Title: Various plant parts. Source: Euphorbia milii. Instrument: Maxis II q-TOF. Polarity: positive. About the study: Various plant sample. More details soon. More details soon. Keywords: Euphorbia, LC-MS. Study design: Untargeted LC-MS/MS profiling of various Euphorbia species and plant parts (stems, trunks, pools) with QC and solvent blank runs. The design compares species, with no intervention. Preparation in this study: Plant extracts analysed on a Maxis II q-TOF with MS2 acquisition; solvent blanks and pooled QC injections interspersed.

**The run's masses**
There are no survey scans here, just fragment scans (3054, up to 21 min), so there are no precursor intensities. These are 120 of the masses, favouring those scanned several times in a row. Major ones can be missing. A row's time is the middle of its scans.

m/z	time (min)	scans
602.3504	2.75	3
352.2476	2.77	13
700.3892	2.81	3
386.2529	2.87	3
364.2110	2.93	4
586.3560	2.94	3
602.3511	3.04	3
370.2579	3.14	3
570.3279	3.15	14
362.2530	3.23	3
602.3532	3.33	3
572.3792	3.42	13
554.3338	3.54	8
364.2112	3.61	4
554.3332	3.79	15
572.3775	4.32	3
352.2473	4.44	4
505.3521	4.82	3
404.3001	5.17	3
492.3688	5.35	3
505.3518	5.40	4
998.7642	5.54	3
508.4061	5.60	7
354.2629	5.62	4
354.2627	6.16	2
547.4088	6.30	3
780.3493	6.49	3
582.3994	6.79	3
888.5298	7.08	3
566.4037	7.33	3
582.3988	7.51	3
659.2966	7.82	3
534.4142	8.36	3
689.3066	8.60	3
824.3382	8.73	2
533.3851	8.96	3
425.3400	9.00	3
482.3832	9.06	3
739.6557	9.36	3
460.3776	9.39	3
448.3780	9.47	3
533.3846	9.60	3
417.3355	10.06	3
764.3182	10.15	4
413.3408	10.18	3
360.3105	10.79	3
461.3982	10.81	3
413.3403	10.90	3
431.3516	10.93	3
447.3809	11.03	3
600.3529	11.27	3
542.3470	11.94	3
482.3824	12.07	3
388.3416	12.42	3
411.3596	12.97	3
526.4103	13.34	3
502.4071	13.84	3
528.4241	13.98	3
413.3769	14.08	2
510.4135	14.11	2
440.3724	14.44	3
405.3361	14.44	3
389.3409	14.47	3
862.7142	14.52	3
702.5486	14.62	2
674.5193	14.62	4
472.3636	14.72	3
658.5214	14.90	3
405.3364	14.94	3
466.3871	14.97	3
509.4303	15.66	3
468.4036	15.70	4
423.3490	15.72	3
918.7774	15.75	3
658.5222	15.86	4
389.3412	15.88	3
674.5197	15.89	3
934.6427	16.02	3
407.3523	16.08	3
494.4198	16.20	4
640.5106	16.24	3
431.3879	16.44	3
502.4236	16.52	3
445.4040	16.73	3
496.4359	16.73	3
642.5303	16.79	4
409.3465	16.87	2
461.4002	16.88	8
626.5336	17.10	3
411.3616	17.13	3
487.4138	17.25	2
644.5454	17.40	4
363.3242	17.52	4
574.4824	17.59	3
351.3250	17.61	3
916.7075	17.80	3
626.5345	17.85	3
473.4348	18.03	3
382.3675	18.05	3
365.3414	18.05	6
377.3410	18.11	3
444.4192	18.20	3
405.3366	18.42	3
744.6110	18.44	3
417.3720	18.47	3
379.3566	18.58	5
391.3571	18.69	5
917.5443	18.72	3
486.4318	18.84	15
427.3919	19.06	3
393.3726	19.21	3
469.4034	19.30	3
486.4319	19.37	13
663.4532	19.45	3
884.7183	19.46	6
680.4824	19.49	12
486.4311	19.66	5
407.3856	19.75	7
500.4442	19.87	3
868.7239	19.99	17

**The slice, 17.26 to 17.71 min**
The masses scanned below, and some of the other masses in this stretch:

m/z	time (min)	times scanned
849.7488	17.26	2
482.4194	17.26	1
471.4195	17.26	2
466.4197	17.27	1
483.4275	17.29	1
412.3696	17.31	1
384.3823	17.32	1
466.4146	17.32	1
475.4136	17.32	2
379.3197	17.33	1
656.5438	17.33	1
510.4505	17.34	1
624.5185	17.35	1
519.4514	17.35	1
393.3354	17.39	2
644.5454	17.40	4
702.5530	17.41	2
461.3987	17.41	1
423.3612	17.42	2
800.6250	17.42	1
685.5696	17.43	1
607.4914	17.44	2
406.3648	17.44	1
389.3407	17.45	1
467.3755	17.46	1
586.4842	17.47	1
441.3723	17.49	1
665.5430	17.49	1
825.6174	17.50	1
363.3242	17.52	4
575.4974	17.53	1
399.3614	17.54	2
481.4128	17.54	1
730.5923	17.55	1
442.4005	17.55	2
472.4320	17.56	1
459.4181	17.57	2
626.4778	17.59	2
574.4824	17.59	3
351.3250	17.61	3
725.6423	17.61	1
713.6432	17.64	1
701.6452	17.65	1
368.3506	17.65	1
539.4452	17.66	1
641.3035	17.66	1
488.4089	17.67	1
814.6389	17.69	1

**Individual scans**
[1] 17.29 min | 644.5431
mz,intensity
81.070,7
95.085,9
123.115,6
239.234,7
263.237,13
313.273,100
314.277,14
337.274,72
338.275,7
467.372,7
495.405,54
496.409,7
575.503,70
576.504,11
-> Ion formula probably C37H74NO7+.
Peaks: 81.070 C6H9+; 95.085 C7H11+; 123.115 C9H15+; 239.234 C16H31O+; 263.237 C18H31O+; 313.273 C19H37O3+; 337.274 C21H37O3+

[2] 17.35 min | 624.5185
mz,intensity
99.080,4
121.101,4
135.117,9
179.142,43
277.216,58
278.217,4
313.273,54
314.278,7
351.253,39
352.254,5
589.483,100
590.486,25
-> C37H70NO6+; most likely C37H66O6 as [M+NH4]+. No structure assigned. Class: Glycerolipids.
Peaks: 99.080 C6H11O+; 135.117 C10H15+; 179.142 C12H19O+; 277.216 C18H29O2+; 313.273 C19H37O3+; 351.253 C21H35O4+; 589.483 C37H65O5+

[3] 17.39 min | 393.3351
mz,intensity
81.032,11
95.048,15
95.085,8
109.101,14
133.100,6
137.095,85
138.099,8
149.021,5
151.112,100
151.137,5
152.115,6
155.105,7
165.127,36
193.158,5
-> Ranked ion formulas (unconfirmed): C25H45O3+ 0.75. If C25H45O3+: assigned ions: 193.158 C13H21O+, 165.127 C11H17O+, 155.105 C9H15O2+, 151.112 C10H15O+, 137.095 C9H13O+, 109.101 C8H13+, 95.085 C7H11+, 95.048 C6H7O+, 81.032 C5H5O+. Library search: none.

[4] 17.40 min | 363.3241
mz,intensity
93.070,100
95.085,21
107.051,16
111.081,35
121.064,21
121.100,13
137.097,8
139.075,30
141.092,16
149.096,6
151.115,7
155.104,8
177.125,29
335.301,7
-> Ranked ion formulas (unconfirmed): C24H43O2+ 0.68. If C24H43O2+: fragments: 177.125 C12H17O+, 149.096 C10H13O+, 141.092 C8H13O2+, 139.075 C8H11O2+, 137.097 C9H13O+, 121.064 C8H9O+, 111.081 C7H11O+, 95.085 C7H11+, 93.070 C7H9+. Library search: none.

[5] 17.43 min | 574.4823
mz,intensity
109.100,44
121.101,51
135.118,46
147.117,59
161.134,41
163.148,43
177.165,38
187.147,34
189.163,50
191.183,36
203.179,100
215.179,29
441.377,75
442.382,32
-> Ion formula probably C36H64NO4+.
Peaks: 109.100 C8H13+; 135.118 C10H15+; 147.117 C11H15+; 163.148 C12H19+; 177.165 C13H21+; 187.147 C14H19+; 189.163 C14H21+; 203.179 C15H23+; 215.179 C16H23+; 441.377 C30H49O2+

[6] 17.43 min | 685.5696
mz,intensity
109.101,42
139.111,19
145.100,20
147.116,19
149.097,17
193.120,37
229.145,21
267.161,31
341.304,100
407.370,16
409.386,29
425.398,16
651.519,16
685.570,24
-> Ion formula probably C39H77N2O7+. Another ion of the same compound would help confirm this.
Peaks: 109.101 C8H13+; 139.111 C9H15O+; 145.100 C11H13+; 147.116 C11H15+; 149.097 C10H13O+; 193.120 C12H17O2+; 267.161 C15H23O4+; 341.304 C21H41O3+; 425.398 C27H53O3+; 685.570 C39H77N2O7+ (precursor)

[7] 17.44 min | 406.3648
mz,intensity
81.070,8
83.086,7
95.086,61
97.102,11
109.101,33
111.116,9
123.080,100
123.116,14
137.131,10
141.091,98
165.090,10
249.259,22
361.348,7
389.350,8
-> C26H48NO2+; most likely C26H44O2 as [M+NH4]+. No structure assigned.
Peaks: 81.070 C6H9+; 83.086 C6H11+; 95.086 C7H11+; 97.102 C7H13+; 109.101 C8H13+; 111.116 C8H15+; 123.080 C8H11O+; 123.116 C9H15+; 137.131 C10H17+; 141.091 C8H13O2+; 165.090 C10H13O2+; 249.259 C18H33+; 361.348 C25H45O+

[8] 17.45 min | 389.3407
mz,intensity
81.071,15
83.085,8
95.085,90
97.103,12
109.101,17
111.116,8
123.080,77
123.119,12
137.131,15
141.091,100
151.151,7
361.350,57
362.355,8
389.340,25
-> Comes out with scan 7, and together they fit one molecule, C26H44O2, as [M+NH4]+ there and [M+H]+ here. Without that clue: Ranked ion formulas (unconfirmed): C26H45O2+ 0.81. If C26H45O2+: assigned product ions: 361.350 C25H45O+, 141.091 C8H13O2+, 137.131 C10H17+, 123.080 C8H11O+, 111.116 C8H15+, 109.101 C8H13+, 95.085 C7H11+, 83.085 C6H11+, 81.071 C6H9+. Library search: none.

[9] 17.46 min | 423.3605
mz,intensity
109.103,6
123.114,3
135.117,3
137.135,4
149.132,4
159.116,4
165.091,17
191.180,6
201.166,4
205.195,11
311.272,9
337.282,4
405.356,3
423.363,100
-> Ion formula probably C30H47O+.
Peaks: 109.103 C8H13+; 135.117 C10H15+; 159.116 C12H15+; 191.180 C14H23+; 201.166 C15H21+; 205.195 C15H25+; 311.272 C23H35+; 405.356 C30H45+; 423.363 C30H47O+ (precursor)

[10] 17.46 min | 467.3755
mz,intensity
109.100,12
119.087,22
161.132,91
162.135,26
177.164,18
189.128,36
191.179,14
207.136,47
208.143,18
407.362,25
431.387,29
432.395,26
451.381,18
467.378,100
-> Ion formula probably C28H51O5+. May be an in-source fragment.
Peaks: 109.100 C8H13+; 119.087 C9H11+; 177.164 C13H21+; 189.128 C13H17O+; 191.179 C14H23+; 207.136 C13H19O2+; 467.378 C28H51O5+ (precursor)

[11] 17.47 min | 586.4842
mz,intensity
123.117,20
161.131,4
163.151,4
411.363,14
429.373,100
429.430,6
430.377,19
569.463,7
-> Ion formula probably C37H64NO4+.
Peaks: 123.117 C9H15+; 411.363 C29H47O+; 429.373 C29H49O2+; 429.430 C27H57O3+

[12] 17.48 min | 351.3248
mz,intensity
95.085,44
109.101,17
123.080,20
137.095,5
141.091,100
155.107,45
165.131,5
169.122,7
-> Ranked ion formulas (unconfirmed): C23H43O2+ 0.82. If C23H43O2+: assigned product ions: 169.122 C10H17O2+, 155.107 C9H15O2+, 141.091 C8H13O2+, 137.095 C9H13O+, 123.080 C8H11O+, 109.101 C8H13+, 95.085 C7H11+. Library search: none.

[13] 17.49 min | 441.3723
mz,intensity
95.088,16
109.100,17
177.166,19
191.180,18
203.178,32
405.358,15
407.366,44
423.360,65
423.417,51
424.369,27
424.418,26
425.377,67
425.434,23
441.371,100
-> Composition C30H49O2+; not identified further.

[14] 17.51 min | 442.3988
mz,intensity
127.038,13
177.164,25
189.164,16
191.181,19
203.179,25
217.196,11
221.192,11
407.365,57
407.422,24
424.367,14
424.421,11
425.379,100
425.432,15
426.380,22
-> C30H52NO+; most likely C30H48O as [M+NH4]+. No structure assigned. This scan alone may not settle the call.
Peaks: 177.164 C13H21+; 189.164 C14H21+; 191.181 C14H23+; 203.179 C15H23+; 217.196 C16H25+; 221.192 C15H25O+; 407.365 C30H47+; 425.379 C30H49O+

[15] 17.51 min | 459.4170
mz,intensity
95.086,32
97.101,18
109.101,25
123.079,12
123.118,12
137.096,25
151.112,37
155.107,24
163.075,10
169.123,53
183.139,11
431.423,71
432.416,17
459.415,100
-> Losses from the precursor: CO to 431.423. Ranked ion formulas (unconfirmed): C31H55O2+ 0.88. If C31H55O2+: fragment formulas: 431.423 C30H55O+, 183.139 C11H19O2+, 169.123 C10H17O2+, 163.075 C10H11O2+, 155.107 C9H15O2+, 151.112 C10H15O+, 137.096 C9H13O+, 123.118 C9H15+, 123.079 C8H11O+, 109.101 C8H13+, 97.101 C7H13+, 95.086 C7H11+. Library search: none.

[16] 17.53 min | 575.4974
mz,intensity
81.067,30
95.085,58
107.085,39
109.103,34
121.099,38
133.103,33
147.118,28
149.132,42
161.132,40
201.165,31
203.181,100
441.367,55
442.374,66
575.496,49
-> Formula: undetermined. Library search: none.

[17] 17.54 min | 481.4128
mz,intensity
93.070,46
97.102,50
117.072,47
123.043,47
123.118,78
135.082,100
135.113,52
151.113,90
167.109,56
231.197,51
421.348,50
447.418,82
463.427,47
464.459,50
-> By mass alone: 151.113 C10H15O+, 123.118 C9H15+, 97.102 C7H13+, 93.070 C7H9+. Formula: undetermined. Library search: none.

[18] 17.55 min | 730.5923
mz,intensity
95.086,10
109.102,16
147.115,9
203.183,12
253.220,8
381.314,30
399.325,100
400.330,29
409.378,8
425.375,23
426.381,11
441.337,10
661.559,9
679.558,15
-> By mass alone: 109.102 C8H13+, 95.086 C7H11+. Formula: undetermined. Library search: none.

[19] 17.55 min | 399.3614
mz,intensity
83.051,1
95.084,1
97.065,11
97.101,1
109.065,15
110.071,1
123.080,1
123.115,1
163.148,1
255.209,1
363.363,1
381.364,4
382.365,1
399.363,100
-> C28H47O+; most likely C28H46O as [M+H]+. No structure assigned. Class: Steroids and steroid derivatives.
Chance of each structure for C28H46O [M+H]+: campest-4-en-3-one, CC(C)C(C)CCC(C)C1CCC2C3CCC4=CC(=O)CCC4(C)C3CCC12C (0.43); CCC(C)CCCC(C)C1CCC2C3CCC4=CC(=O)CCC4(C)C3CCC12C (0.10); CCC(CCCC1CCC2C3CCC4=CC(=O)CCC4(C)C3CCC12C)C(C)C (0.04); CC(C)CCCC(C)C1CCC2C3C(C)CC4=CC(=O)CCC4(C)C3CCC12C (0.04); CC(C)CCCC(C)C1CCC2C3CC(C)C4=CC(=O)CCC4(C)C3CCC12C (0.04); not listed (0.35)
Peaks: 83.051 C5H7O+; 95.084 C7H11+; 97.065 C6H9O+; 97.101 C7H13+; 109.065 C7H9O+; 123.080 C8H11O+; 123.115 C9H15+; 163.148 C12H19+; 255.209 C19H27+; 399.363 C28H47O+ (precursor)

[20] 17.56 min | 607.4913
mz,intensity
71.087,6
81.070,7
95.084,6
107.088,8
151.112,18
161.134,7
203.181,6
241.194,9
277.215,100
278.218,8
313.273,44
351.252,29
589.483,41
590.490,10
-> Ion formula probably C37H67O6+.
Peaks: 81.070 C6H9+; 95.084 C7H11+; 151.112 C10H15O+; 203.181 C15H23+; 241.194 C18H25+; 277.215 C18H29O2+; 313.273 C19H37O3+; 351.252 C21H35O4+; 589.483 C37H65O5+

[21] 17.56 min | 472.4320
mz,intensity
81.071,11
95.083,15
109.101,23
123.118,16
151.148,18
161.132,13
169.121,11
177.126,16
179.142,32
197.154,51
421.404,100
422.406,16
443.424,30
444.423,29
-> By mass alone: 123.118 C9H15+, 81.071 C6H9+. Ranked ion formulas (unconfirmed): C28H58NO4+ 0.27. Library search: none.

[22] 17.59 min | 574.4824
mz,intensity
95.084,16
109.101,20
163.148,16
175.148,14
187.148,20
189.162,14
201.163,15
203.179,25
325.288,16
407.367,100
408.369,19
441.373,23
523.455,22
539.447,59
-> C36H64NO4+; most likely C36H60O4 as [M+NH4]+. No structure assigned.
Peaks: 95.084 C7H11+; 109.101 C8H13+; 163.148 C12H19+; 175.148 C13H19+; 187.148 C14H19+; 189.162 C14H21+; 201.163 C15H21+; 203.179 C15H23+; 325.288 C24H37+; 441.373 C30H49O2+; 539.447 C36H59O3+

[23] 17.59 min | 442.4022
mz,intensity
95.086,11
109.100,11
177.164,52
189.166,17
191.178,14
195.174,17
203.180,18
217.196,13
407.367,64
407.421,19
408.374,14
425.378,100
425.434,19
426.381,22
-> C30H52NO+; most likely C30H48O as [M+NH4]+. No structure assigned. This scan alone may not settle the call.
Peaks: 95.086 C7H11+; 109.100 C8H13+; 177.164 C13H21+; 191.178 C14H23+; 195.174 C13H23O+; 203.180 C15H23+; 217.196 C16H25+; 407.367 C30H47+; 425.378 C30H49O+

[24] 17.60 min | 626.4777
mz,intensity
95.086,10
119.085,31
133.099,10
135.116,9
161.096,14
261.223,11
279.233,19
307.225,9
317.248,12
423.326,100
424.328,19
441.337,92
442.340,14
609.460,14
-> Ranked ion formulas (unconfirmed): C39H64NO5+ 0.61. If right, neutral C39H60O5, [M+NH4]+. If C39H64NO5+: assigned ions: 441.337 C29H45O3+, 423.326 C29H43O2+, 317.248 C21H33O2+, 307.225 C19H31O3+, 279.233 C18H31O2+, 261.223 C18H29O+, 161.096 C11H13O+, 135.116 C10H15+, 119.085 C9H11+, 95.086 C7H11+. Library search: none.

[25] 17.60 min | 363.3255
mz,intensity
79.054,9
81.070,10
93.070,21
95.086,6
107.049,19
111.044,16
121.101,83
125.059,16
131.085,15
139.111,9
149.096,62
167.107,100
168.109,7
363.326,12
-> Ion formula probably C24H43O2+. This scan alone may not settle the call.
Peaks: 79.054 C6H7+; 81.070 C6H9+; 93.070 C7H9+; 95.086 C7H11+; 107.049 C7H7O+; 111.044 C6H7O2+; 125.059 C7H9O2+; 131.085 C10H11+; 139.111 C9H15O+; 149.096 C10H13O+; 167.107 C10H15O2+; 363.326 C24H43O2+ (precursor)

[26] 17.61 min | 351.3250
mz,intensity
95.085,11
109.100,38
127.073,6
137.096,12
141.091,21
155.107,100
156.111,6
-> Ranked ion formulas (unconfirmed): C23H43O2+ 0.70. If C23H43O2+: fragments: 155.107 C9H15O2+, 141.091 C8H13O2+, 137.096 C9H13O+, 127.073 C7H11O2+, 109.100 C8H13+, 95.085 C7H11+. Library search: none.

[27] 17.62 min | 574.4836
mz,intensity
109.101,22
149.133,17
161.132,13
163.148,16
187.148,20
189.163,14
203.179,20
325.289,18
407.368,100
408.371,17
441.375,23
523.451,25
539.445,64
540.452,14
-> C36H64NO4+; most likely C36H60O4 as [M+NH4]+. No structure assigned.
Peaks: 109.101 C8H13+; 163.148 C12H19+; 187.148 C14H19+; 189.163 C14H21+; 203.179 C15H23+; 325.289 C24H37+; 441.375 C30H49O2+; 539.445 C36H59O3+

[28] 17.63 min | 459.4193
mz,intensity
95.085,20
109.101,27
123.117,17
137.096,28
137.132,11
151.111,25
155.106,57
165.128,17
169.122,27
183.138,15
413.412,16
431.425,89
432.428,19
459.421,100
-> Ion formula probably C31H55O2+.
Peaks: 95.085 C7H11+; 109.101 C8H13+; 123.117 C9H15+; 137.096 C9H13O+; 137.132 C10H17+; 151.111 C10H15O+; 155.106 C9H15O2+; 165.128 C11H17O+; 169.122 C10H17O2+; 183.138 C11H19O2+; 413.412 C30H53+; 431.425 C30H55O+; 459.421 C31H55O2+ (precursor)

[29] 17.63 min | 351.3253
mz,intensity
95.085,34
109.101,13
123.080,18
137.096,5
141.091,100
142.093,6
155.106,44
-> Ranked ion formulas (unconfirmed): C23H43O2+ 0.75. If C23H43O2+: peaks explained: 155.106 C9H15O2+, 141.091 C8H13O2+, 137.096 C9H13O+, 123.080 C8H11O+, 109.101 C8H13+, 95.085 C7H11+. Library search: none.

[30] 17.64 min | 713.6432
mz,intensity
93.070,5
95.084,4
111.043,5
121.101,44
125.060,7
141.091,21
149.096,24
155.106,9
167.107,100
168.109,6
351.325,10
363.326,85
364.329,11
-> Ranked ion formulas (unconfirmed): C47H85O4+ 0.42; C44H89O4S+ 0.10. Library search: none.

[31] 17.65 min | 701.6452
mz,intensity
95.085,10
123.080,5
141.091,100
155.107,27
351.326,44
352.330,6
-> Ranked ion formulas (unconfirmed): C46H85O4+ 0.51. If right, neutral C46H84O4, [M+H]+. If C46H85O4+: fragments: 351.326 C23H43O2+, 155.107 C9H15O2+, 141.091 C8H13O2+, 123.080 C8H11O+, 95.085 C7H11+. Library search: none.

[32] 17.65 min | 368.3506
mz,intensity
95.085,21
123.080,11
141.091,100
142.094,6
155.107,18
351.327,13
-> Ion formula probably C23H46NO2+.
Peaks: 95.085 C7H11+; 123.080 C8H11O+; 141.091 C8H13O2+; 155.107 C9H15O2+; 351.327 C23H43O2+

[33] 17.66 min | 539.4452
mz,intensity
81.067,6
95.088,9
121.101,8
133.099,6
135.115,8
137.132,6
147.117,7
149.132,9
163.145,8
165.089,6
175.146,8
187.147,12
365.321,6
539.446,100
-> Comes out with scan 22, and the two masses fit one molecule, C36H60O4, as [M+NH4]+ there and [M+H-H2O]+ here. Going by this scan only: Formula: undetermined. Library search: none.

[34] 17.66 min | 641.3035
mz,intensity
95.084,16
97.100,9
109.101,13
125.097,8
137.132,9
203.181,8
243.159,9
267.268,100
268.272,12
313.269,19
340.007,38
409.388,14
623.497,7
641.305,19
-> By mass alone: 109.101 C8H13+, 97.100 C7H13+. Formula: undetermined. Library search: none.

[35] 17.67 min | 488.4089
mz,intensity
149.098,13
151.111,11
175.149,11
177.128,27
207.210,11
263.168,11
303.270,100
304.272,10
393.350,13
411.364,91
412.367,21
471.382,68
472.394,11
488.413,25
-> Ion formula probably C31H54NO3+.
Peaks: 151.111 C10H15O+; 175.149 C13H19+; 177.128 C12H17O+; 207.210 C15H27+; 303.270 C21H35O+; 393.350 C29H45+; 411.364 C29H47O+; 471.382 C31H51O3+; 488.413 C31H54NO3+ (precursor)

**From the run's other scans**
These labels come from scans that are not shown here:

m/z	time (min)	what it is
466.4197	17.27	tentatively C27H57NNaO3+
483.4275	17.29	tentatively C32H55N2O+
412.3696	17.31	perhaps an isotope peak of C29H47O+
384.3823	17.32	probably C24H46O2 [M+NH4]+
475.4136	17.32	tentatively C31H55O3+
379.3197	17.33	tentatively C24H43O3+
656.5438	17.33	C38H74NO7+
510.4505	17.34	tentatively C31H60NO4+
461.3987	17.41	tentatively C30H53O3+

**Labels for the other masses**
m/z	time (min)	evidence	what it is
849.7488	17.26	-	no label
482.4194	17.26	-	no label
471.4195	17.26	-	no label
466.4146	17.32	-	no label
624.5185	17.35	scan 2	probably C37H66O6 [M+NH4]+
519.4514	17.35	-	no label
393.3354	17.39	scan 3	no label
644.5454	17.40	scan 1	tentatively C37H74NO7+
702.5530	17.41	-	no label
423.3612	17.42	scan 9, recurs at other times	tentatively C30H47O+ (perhaps background, or a peak's tail)
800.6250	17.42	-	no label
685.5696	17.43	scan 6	tentatively C39H77N2O7+
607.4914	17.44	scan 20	tentatively C37H67O6+
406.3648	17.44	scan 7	probably C26H44O2 [M+NH4]+
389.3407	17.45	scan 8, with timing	probably [M+H]+ of the molecule that gives 406.3648 (C26H44O2)
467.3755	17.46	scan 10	tentatively C28H51O5+
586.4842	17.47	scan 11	tentatively C37H64NO4+
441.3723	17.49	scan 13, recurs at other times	probably C30H49O2+ (perhaps background, or a peak's tail)
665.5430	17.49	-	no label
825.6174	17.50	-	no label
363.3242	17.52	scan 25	tentatively C24H43O2+
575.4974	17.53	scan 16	no label
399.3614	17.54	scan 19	probably C28H46O [M+H]+
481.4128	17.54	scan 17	no label
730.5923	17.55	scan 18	no label
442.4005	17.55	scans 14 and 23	probably C30H48O [M+NH4]+
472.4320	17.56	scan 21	no label
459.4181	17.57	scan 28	tentatively C31H55O2+
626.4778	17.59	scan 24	no label
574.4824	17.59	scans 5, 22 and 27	probably C36H60O4 [M+NH4]+
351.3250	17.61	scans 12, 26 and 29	no label
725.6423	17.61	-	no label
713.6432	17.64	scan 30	no label
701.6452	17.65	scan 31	no label
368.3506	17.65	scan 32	tentatively C23H46NO2+
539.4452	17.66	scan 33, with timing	probably [M+H-H2O]+ of the molecule that gives 574.4824 (C36H60O4)
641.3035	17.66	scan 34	no label
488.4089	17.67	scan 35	tentatively C31H54NO3+
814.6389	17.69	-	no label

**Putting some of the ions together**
- At 17.44 min, 2 masses probably come from one molecule, C26H44O2: 406.3648 [M+NH4]+ and 389.3407 [M+H]+.
- At 17.59 min, 2 masses probably come from one molecule, C36H60O4: 574.4824 [M+NH4]+ and 539.4452 [M+H-H2O]+.